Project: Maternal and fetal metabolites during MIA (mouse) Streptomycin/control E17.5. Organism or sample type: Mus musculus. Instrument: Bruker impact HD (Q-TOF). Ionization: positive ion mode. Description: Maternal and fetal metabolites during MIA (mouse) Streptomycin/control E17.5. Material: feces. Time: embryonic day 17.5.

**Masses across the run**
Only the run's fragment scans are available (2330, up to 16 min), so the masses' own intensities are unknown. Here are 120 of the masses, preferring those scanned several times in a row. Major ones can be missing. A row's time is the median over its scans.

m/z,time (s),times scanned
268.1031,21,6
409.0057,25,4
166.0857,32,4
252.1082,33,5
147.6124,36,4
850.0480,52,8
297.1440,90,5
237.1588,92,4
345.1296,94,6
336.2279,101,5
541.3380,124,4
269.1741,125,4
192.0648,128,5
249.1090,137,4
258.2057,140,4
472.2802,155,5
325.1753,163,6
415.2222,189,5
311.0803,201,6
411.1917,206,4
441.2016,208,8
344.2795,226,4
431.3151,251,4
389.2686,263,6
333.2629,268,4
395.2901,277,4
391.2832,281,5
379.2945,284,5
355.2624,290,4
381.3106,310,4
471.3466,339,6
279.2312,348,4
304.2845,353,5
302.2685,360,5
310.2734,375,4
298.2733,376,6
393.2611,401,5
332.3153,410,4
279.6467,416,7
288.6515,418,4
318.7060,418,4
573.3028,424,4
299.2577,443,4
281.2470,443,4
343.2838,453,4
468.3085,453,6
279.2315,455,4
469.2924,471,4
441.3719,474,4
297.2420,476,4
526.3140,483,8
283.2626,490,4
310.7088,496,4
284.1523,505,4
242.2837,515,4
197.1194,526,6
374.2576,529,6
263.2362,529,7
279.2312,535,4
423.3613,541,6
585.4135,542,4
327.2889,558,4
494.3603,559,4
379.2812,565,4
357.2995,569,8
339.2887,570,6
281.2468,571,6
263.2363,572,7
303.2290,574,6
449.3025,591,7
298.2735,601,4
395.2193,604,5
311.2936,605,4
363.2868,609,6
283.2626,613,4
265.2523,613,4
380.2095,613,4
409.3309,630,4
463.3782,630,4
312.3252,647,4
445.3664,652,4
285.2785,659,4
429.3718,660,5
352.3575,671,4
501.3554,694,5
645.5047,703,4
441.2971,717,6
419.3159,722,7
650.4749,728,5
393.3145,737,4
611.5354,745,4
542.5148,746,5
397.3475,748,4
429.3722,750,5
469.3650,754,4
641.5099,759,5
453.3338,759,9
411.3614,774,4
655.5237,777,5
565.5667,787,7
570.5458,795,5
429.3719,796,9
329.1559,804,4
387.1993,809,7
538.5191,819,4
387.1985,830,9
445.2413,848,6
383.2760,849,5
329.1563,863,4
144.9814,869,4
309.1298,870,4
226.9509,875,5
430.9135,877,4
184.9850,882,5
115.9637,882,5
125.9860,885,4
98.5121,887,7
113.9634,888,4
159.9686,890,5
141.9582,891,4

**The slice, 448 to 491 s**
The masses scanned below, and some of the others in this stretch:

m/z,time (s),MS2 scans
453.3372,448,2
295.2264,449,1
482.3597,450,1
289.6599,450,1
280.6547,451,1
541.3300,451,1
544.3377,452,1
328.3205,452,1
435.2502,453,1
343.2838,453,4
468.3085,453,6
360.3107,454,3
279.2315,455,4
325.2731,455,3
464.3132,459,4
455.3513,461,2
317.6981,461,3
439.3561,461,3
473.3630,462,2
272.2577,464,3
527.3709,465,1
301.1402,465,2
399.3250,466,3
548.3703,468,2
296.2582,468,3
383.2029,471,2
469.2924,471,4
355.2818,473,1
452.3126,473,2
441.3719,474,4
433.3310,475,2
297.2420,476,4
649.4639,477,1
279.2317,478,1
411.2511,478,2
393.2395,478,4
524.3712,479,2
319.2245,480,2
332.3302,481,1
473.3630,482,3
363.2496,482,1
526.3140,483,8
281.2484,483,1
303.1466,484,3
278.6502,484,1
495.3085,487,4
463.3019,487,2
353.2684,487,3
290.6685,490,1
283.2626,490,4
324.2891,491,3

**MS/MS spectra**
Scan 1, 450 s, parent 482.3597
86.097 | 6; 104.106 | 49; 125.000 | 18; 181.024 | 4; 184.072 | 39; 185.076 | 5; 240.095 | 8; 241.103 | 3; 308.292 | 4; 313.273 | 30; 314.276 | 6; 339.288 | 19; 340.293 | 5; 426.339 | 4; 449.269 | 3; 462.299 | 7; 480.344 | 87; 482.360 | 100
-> The ion is C24H53NO6P+.

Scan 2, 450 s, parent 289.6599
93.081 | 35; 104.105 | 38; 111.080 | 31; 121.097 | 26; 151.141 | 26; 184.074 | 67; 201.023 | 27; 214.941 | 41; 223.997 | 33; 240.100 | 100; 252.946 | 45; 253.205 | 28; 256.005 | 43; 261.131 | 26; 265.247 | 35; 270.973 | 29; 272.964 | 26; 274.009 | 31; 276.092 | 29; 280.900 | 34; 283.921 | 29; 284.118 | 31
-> No confident formula. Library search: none.

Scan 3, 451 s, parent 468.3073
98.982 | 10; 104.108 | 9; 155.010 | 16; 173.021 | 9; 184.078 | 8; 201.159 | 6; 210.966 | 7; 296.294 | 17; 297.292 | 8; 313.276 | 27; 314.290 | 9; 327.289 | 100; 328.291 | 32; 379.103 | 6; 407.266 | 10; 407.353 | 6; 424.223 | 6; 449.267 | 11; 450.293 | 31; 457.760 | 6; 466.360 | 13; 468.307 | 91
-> The ion is C22H47NO7P+.
Peaks: m/z 155.010 C3H8O5P+ | m/z 173.021 C3H10O6P+ | m/z 296.294 C19H38NO+ | m/z 327.289 C20H39O3+ | m/z 468.307 precursor

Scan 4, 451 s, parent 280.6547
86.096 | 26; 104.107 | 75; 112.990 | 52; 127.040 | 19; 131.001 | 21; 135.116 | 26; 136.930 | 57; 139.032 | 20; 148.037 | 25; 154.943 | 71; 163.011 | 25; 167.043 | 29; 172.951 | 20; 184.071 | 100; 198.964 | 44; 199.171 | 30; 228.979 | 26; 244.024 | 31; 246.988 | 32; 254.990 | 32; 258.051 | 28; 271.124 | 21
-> No confident formula. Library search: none.

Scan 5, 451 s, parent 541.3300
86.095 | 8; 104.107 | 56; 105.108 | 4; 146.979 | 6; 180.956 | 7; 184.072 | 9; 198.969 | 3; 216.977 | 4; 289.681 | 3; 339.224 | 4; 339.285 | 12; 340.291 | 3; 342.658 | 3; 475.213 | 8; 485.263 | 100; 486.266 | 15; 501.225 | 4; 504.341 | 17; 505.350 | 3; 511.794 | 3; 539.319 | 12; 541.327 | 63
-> Low-mass fragments fit 104.107 C5H14NO+, 86.095 C5H12N+. Possible markers: 104.107 (choline). No confident formula. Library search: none.

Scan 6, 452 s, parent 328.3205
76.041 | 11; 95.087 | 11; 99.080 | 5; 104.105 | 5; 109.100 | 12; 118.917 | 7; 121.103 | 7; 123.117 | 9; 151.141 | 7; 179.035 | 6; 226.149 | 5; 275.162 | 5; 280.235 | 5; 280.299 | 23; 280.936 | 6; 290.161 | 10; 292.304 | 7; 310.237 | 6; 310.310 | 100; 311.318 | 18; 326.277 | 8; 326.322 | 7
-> Likely formula C20H41NO2 ([M+H]+, ion C20H42NO2+).
Candidates for C20H41NO2 [M+H]+, with the chance of each: N,N-Dimethylsphingosine, CCCCCCCCCCCCCC=CC(O)C(CO)N(C)C (0.14) | something else (0.86)
Peaks: m/z 99.080 C6H11O+ | m/z 123.117 C9H15+ | m/z 280.299 C19H38N+ (loss of CH4O2) | m/z 310.310 C20H40NO+ (loss of H2O)

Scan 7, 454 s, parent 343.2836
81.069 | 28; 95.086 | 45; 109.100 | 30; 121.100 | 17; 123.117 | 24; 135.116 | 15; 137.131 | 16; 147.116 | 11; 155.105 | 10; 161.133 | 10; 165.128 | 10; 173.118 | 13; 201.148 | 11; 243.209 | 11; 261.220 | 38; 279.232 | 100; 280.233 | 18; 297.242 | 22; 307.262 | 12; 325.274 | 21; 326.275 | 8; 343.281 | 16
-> The ion is C20H39O4+. Class: Fatty Acyls.
Peaks: m/z 81.069 C6H9+ | m/z 95.086 C7H11+ | m/z 109.100 C8H13+ | m/z 123.117 C9H15+ | m/z 135.116 C10H15+ | m/z 137.131 C10H17+ | m/z 147.116 C11H15+ | m/z 161.133 C12H17+ | m/z 165.128 C11H17O+ | m/z 173.118 C9H17O3+ | m/z 201.148 C11H21O3+ | m/z 261.220 C18H29O+ | m/z 279.232 C18H31O2+ | m/z 297.242 C18H33O3+ (loss of C2H6O) | m/z 307.262 C20H35O2+ (loss of 2 H2O) | m/z 325.274 C20H37O3+ (loss of H2O) | m/z 343.281 precursor

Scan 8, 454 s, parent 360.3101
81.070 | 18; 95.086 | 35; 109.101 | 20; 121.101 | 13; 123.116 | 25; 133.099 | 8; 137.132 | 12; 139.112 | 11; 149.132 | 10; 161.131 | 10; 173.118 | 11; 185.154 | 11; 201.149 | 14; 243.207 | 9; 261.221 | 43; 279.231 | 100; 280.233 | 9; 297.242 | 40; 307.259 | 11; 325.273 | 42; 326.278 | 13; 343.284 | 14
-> Likely formula C20H38O4 ([M+NH4]+, ion C20H42NO4+).
Peaks: m/z 81.070 C6H9+ | m/z 95.086 C7H11+ | m/z 109.101 C8H13+ | m/z 121.101 C9H13+ | m/z 123.116 C9H15+ | m/z 137.132 C10H17+ | m/z 139.112 C9H15O+ | m/z 149.132 C11H17+ | m/z 173.118 C9H17O3+ | m/z 201.149 C11H21O3+ | m/z 261.221 C18H29O+ | m/z 279.231 C18H31O2+ | m/z 297.242 C18H33O3+ | m/z 325.273 C20H37O3+ (loss of H2O + NH3) | m/z 343.284 C20H39O4+ (loss of NH3)

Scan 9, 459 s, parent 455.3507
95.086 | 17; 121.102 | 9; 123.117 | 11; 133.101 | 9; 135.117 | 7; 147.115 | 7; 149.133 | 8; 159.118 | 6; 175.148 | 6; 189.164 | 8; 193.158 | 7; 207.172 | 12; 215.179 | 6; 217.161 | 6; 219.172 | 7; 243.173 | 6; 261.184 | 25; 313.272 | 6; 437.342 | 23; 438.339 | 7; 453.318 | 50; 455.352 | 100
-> Likely formula C30H46O3 ([M+H]+, ion C30H47O3+).
Peaks: m/z 95.086 C7H11+ | m/z 121.102 C9H13+ | m/z 123.117 C9H15+ | m/z 133.101 C10H13+ | m/z 135.117 C10H15+ | m/z 175.148 C13H19+ | m/z 189.164 C14H21+ | m/z 193.158 C13H21O+ | m/z 215.179 C16H23+ | m/z 243.173 C17H23O+ | m/z 261.184 C17H25O2+ | m/z 313.272 C19H37O3+ | m/z 437.342 C30H45O2+ (loss of H2O) | m/z 455.352 precursor

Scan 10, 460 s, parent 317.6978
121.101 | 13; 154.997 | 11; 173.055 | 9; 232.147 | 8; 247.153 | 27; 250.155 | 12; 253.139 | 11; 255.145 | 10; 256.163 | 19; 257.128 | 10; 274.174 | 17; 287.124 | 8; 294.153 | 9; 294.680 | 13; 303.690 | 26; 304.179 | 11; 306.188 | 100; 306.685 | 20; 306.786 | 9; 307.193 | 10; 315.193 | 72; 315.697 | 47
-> No confident formula. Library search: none.

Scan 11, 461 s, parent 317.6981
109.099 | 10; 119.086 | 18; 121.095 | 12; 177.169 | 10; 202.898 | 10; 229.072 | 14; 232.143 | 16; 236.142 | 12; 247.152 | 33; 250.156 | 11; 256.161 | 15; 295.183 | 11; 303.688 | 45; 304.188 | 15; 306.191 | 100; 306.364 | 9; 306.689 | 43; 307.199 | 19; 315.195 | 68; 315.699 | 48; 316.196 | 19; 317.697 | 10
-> No confident formula. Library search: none.

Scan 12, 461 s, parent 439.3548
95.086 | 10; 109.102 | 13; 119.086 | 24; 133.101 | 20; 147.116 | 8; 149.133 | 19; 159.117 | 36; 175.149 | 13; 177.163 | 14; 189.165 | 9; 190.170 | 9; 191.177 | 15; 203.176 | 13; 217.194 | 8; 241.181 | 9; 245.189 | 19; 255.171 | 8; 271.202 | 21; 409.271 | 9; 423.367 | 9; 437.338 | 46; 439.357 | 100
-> Ion formula probably C30H47O2+.

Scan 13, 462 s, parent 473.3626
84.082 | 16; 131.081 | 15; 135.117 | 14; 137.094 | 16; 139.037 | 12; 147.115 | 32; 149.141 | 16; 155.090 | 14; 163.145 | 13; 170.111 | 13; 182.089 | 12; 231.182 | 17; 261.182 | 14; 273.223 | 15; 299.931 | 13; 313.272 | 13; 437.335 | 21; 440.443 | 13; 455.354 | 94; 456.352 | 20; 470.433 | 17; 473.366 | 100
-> Low-mass fragments fit 135.117 C10H15+, 131.081 C5H11N2O2+. No confident formula. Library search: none.

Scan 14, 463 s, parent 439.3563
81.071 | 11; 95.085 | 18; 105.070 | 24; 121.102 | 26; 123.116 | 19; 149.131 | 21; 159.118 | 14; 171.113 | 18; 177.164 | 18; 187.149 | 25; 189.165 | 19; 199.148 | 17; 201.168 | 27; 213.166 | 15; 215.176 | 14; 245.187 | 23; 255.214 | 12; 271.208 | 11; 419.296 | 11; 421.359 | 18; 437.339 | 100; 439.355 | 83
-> The ion is C30H47O2+.

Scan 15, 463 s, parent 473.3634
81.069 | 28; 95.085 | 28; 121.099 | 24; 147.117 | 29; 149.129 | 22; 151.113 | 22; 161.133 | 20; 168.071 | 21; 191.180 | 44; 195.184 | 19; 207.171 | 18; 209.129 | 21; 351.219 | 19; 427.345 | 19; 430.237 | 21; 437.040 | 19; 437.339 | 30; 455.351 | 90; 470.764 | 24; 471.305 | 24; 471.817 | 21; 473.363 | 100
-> Ion formula probably C30H49O4+.

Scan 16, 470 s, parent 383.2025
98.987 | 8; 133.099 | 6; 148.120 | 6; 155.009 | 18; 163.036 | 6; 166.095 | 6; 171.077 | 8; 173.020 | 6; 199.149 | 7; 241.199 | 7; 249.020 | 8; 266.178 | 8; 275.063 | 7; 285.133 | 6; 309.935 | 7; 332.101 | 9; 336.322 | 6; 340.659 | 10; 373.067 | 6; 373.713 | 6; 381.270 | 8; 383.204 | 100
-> Ion formula probably C18H32NaO7+. Another ion of the same compound would help confirm this.

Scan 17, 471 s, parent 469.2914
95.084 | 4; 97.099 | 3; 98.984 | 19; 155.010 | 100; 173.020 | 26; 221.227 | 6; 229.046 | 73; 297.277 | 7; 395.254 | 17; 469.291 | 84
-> [M+H]+ of LPG O-16:1, C22H45O8P.
Peaks: m/z 98.984 H4O4P+ | m/z 155.010 C3H8O5P+ | m/z 173.020 C3H10O6P+ | m/z 221.227 C16H29+ | m/z 229.046 C6H14O7P+ | m/z 297.277 C19H37O2+ | m/z 395.254 C19H40O6P+ (loss of C3H6O2) | m/z 469.291 precursor

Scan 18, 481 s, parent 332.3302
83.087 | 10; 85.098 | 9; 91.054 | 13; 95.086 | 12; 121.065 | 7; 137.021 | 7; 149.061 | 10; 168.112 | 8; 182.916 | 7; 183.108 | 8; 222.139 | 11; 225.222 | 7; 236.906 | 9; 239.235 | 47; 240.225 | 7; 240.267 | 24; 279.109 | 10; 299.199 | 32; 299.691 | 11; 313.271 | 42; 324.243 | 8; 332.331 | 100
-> Ion formula probably C23H42N+.

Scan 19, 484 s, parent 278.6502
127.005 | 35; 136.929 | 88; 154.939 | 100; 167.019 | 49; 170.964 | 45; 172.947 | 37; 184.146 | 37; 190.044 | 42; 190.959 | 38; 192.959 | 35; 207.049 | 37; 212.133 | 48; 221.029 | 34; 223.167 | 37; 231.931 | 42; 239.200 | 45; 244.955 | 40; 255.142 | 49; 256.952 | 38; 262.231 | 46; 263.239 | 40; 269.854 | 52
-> No confident formula. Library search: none.

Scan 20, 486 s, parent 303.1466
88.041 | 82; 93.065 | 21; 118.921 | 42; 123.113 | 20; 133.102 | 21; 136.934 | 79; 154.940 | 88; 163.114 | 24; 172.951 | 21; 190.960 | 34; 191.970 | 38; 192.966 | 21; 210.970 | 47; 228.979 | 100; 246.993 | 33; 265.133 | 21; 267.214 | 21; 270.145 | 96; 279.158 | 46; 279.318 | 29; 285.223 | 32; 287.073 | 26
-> No confident formula. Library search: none.

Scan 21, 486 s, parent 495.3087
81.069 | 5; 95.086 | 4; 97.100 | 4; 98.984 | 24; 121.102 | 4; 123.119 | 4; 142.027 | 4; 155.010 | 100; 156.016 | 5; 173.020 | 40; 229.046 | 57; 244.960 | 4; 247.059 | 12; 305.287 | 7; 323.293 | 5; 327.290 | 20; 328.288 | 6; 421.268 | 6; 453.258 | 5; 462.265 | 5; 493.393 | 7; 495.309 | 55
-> Likely the lipid LPG O-18:2 (C24H47O8P, [M+H]+).
Peaks: m/z 98.984 H4O4P+ | m/z 155.010 C3H8O5P+ | m/z 173.020 C3H10O6P+ | m/z 229.046 C6H14O7P+ | m/z 323.293 C21H39O2+ | m/z 495.309 precursor

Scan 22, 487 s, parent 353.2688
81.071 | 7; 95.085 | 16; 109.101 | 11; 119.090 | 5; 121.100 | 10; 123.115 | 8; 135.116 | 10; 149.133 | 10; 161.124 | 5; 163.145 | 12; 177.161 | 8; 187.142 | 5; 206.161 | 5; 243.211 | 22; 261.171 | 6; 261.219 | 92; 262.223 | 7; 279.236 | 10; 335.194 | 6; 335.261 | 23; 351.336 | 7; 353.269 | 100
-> The ion is C21H37O4+. This scan alone may not settle the call.
Peaks: m/z 81.071 C6H9+ | m/z 95.085 C7H11+ | m/z 109.101 C8H13+ | m/z 135.116 C10H15+ | m/z 149.133 C11H17+ | m/z 243.211 C18H27+ | m/z 261.219 C18H29O+ (loss of C3H8O3) | m/z 353.269 precursor

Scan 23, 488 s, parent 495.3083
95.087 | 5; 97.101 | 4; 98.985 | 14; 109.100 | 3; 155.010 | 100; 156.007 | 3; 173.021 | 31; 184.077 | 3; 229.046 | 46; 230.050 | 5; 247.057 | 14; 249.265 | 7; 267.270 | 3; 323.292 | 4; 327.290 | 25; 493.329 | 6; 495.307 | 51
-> Likely the lipid LPG O-18:2 (C24H47O8P, [M+H]+).
Peaks: m/z 97.101 C7H13+ | m/z 98.985 H4O4P+ | m/z 155.010 C3H8O5P+ | m/z 173.021 C3H10O6P+ | m/z 229.046 C6H14O7P+ | m/z 247.057 C6H16O8P+ | m/z 327.290 C20H39O3+ | m/z 495.307 precursor

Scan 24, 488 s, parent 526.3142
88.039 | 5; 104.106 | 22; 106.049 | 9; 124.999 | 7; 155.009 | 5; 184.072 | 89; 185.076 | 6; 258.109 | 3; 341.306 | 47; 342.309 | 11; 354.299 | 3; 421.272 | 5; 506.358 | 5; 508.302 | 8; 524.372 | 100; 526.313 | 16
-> The ion is C24H49NO9P+. Class: Glycerophospholipids.
Peaks: m/z 88.039 C3H6NO2+ | m/z 104.106 C5H14NO+ | m/z 106.049 C3H8NO3+ | m/z 124.999 C2H6O4P+ | m/z 184.072 C5H15NO4P+ | m/z 341.306 C21H41O3+ | m/z 421.272 C21H42O6P+ | m/z 508.302 C24H47NO8P+ (loss of H2O) | m/z 526.313 precursor

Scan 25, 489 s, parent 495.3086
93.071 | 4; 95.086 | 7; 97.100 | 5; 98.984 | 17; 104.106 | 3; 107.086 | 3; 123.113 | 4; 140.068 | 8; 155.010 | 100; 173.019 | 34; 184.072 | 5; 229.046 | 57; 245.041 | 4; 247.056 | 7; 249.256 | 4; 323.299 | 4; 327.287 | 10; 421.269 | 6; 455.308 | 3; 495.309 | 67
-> Likely the lipid LPG O-18:2 (C24H47O8P, [M+H]+).
Peaks: m/z 97.100 C7H13+ | m/z 98.984 H4O4P+ | m/z 155.010 C3H8O5P+ | m/z 229.046 C6H14O7P+ | m/z 245.041 C6H14O8P+ | m/z 247.056 C6H16O8P+ | m/z 249.256 C18H33+ | m/z 327.287 C20H39O3+ | m/z 421.269 C21H42O6P+ (loss of C3H6O2) | m/z 495.309 precursor

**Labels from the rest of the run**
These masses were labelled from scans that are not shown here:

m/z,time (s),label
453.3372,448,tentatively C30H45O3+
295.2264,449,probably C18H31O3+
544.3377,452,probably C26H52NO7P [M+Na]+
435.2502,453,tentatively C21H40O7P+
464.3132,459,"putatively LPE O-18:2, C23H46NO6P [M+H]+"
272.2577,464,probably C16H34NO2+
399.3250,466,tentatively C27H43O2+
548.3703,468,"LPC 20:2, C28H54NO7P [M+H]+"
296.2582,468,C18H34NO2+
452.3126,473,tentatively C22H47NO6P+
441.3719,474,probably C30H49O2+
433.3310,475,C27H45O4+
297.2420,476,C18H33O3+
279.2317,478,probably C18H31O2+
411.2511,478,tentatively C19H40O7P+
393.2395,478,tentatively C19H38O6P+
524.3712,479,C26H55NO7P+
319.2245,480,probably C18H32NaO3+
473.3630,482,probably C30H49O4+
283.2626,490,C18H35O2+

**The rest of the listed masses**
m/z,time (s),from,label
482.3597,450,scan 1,probably C24H53NO6P+
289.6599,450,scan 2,unknown
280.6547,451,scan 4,unknown
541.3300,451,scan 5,unknown
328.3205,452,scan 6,probably C20H41NO2 [M+H]+
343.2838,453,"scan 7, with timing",probably [M+H]+ of the molecule that gives 360.3107 (C20H38O4)
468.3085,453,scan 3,C22H47NO7P+
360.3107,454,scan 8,probably C20H38O4 [M+NH4]+
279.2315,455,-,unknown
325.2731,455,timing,probably [M+H-H2O]+ of the molecule that gives 360.3107 (C20H38O4)
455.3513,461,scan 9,probably C30H46O3 [M+H]+
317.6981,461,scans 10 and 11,unknown
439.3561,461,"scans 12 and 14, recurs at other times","tentatively C30H47O2+ (perhaps background, or a peak's tail)"
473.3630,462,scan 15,tentatively C30H49O4+
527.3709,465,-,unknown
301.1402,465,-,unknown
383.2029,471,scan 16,tentatively C18H32NaO7+
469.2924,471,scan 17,"LPG O-16:1, C22H45O8P [M+H]+"
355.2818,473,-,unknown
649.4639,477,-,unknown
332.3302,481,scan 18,tentatively C23H42N+
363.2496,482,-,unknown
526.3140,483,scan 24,C24H49NO9P+
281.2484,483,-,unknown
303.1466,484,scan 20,unknown
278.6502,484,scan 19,unknown
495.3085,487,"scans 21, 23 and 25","likely LPG O-18:2, C24H47O8P [M+H]+"
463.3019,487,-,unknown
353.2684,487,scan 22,probably C21H37O4+
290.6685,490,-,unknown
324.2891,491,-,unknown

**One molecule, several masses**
- At 454 s, 3 masses probably come from one molecule, C20H38O4: 360.3107 [M+NH4]+, 343.2838 [M+H]+ and 325.2731 [M+H-H2O]+.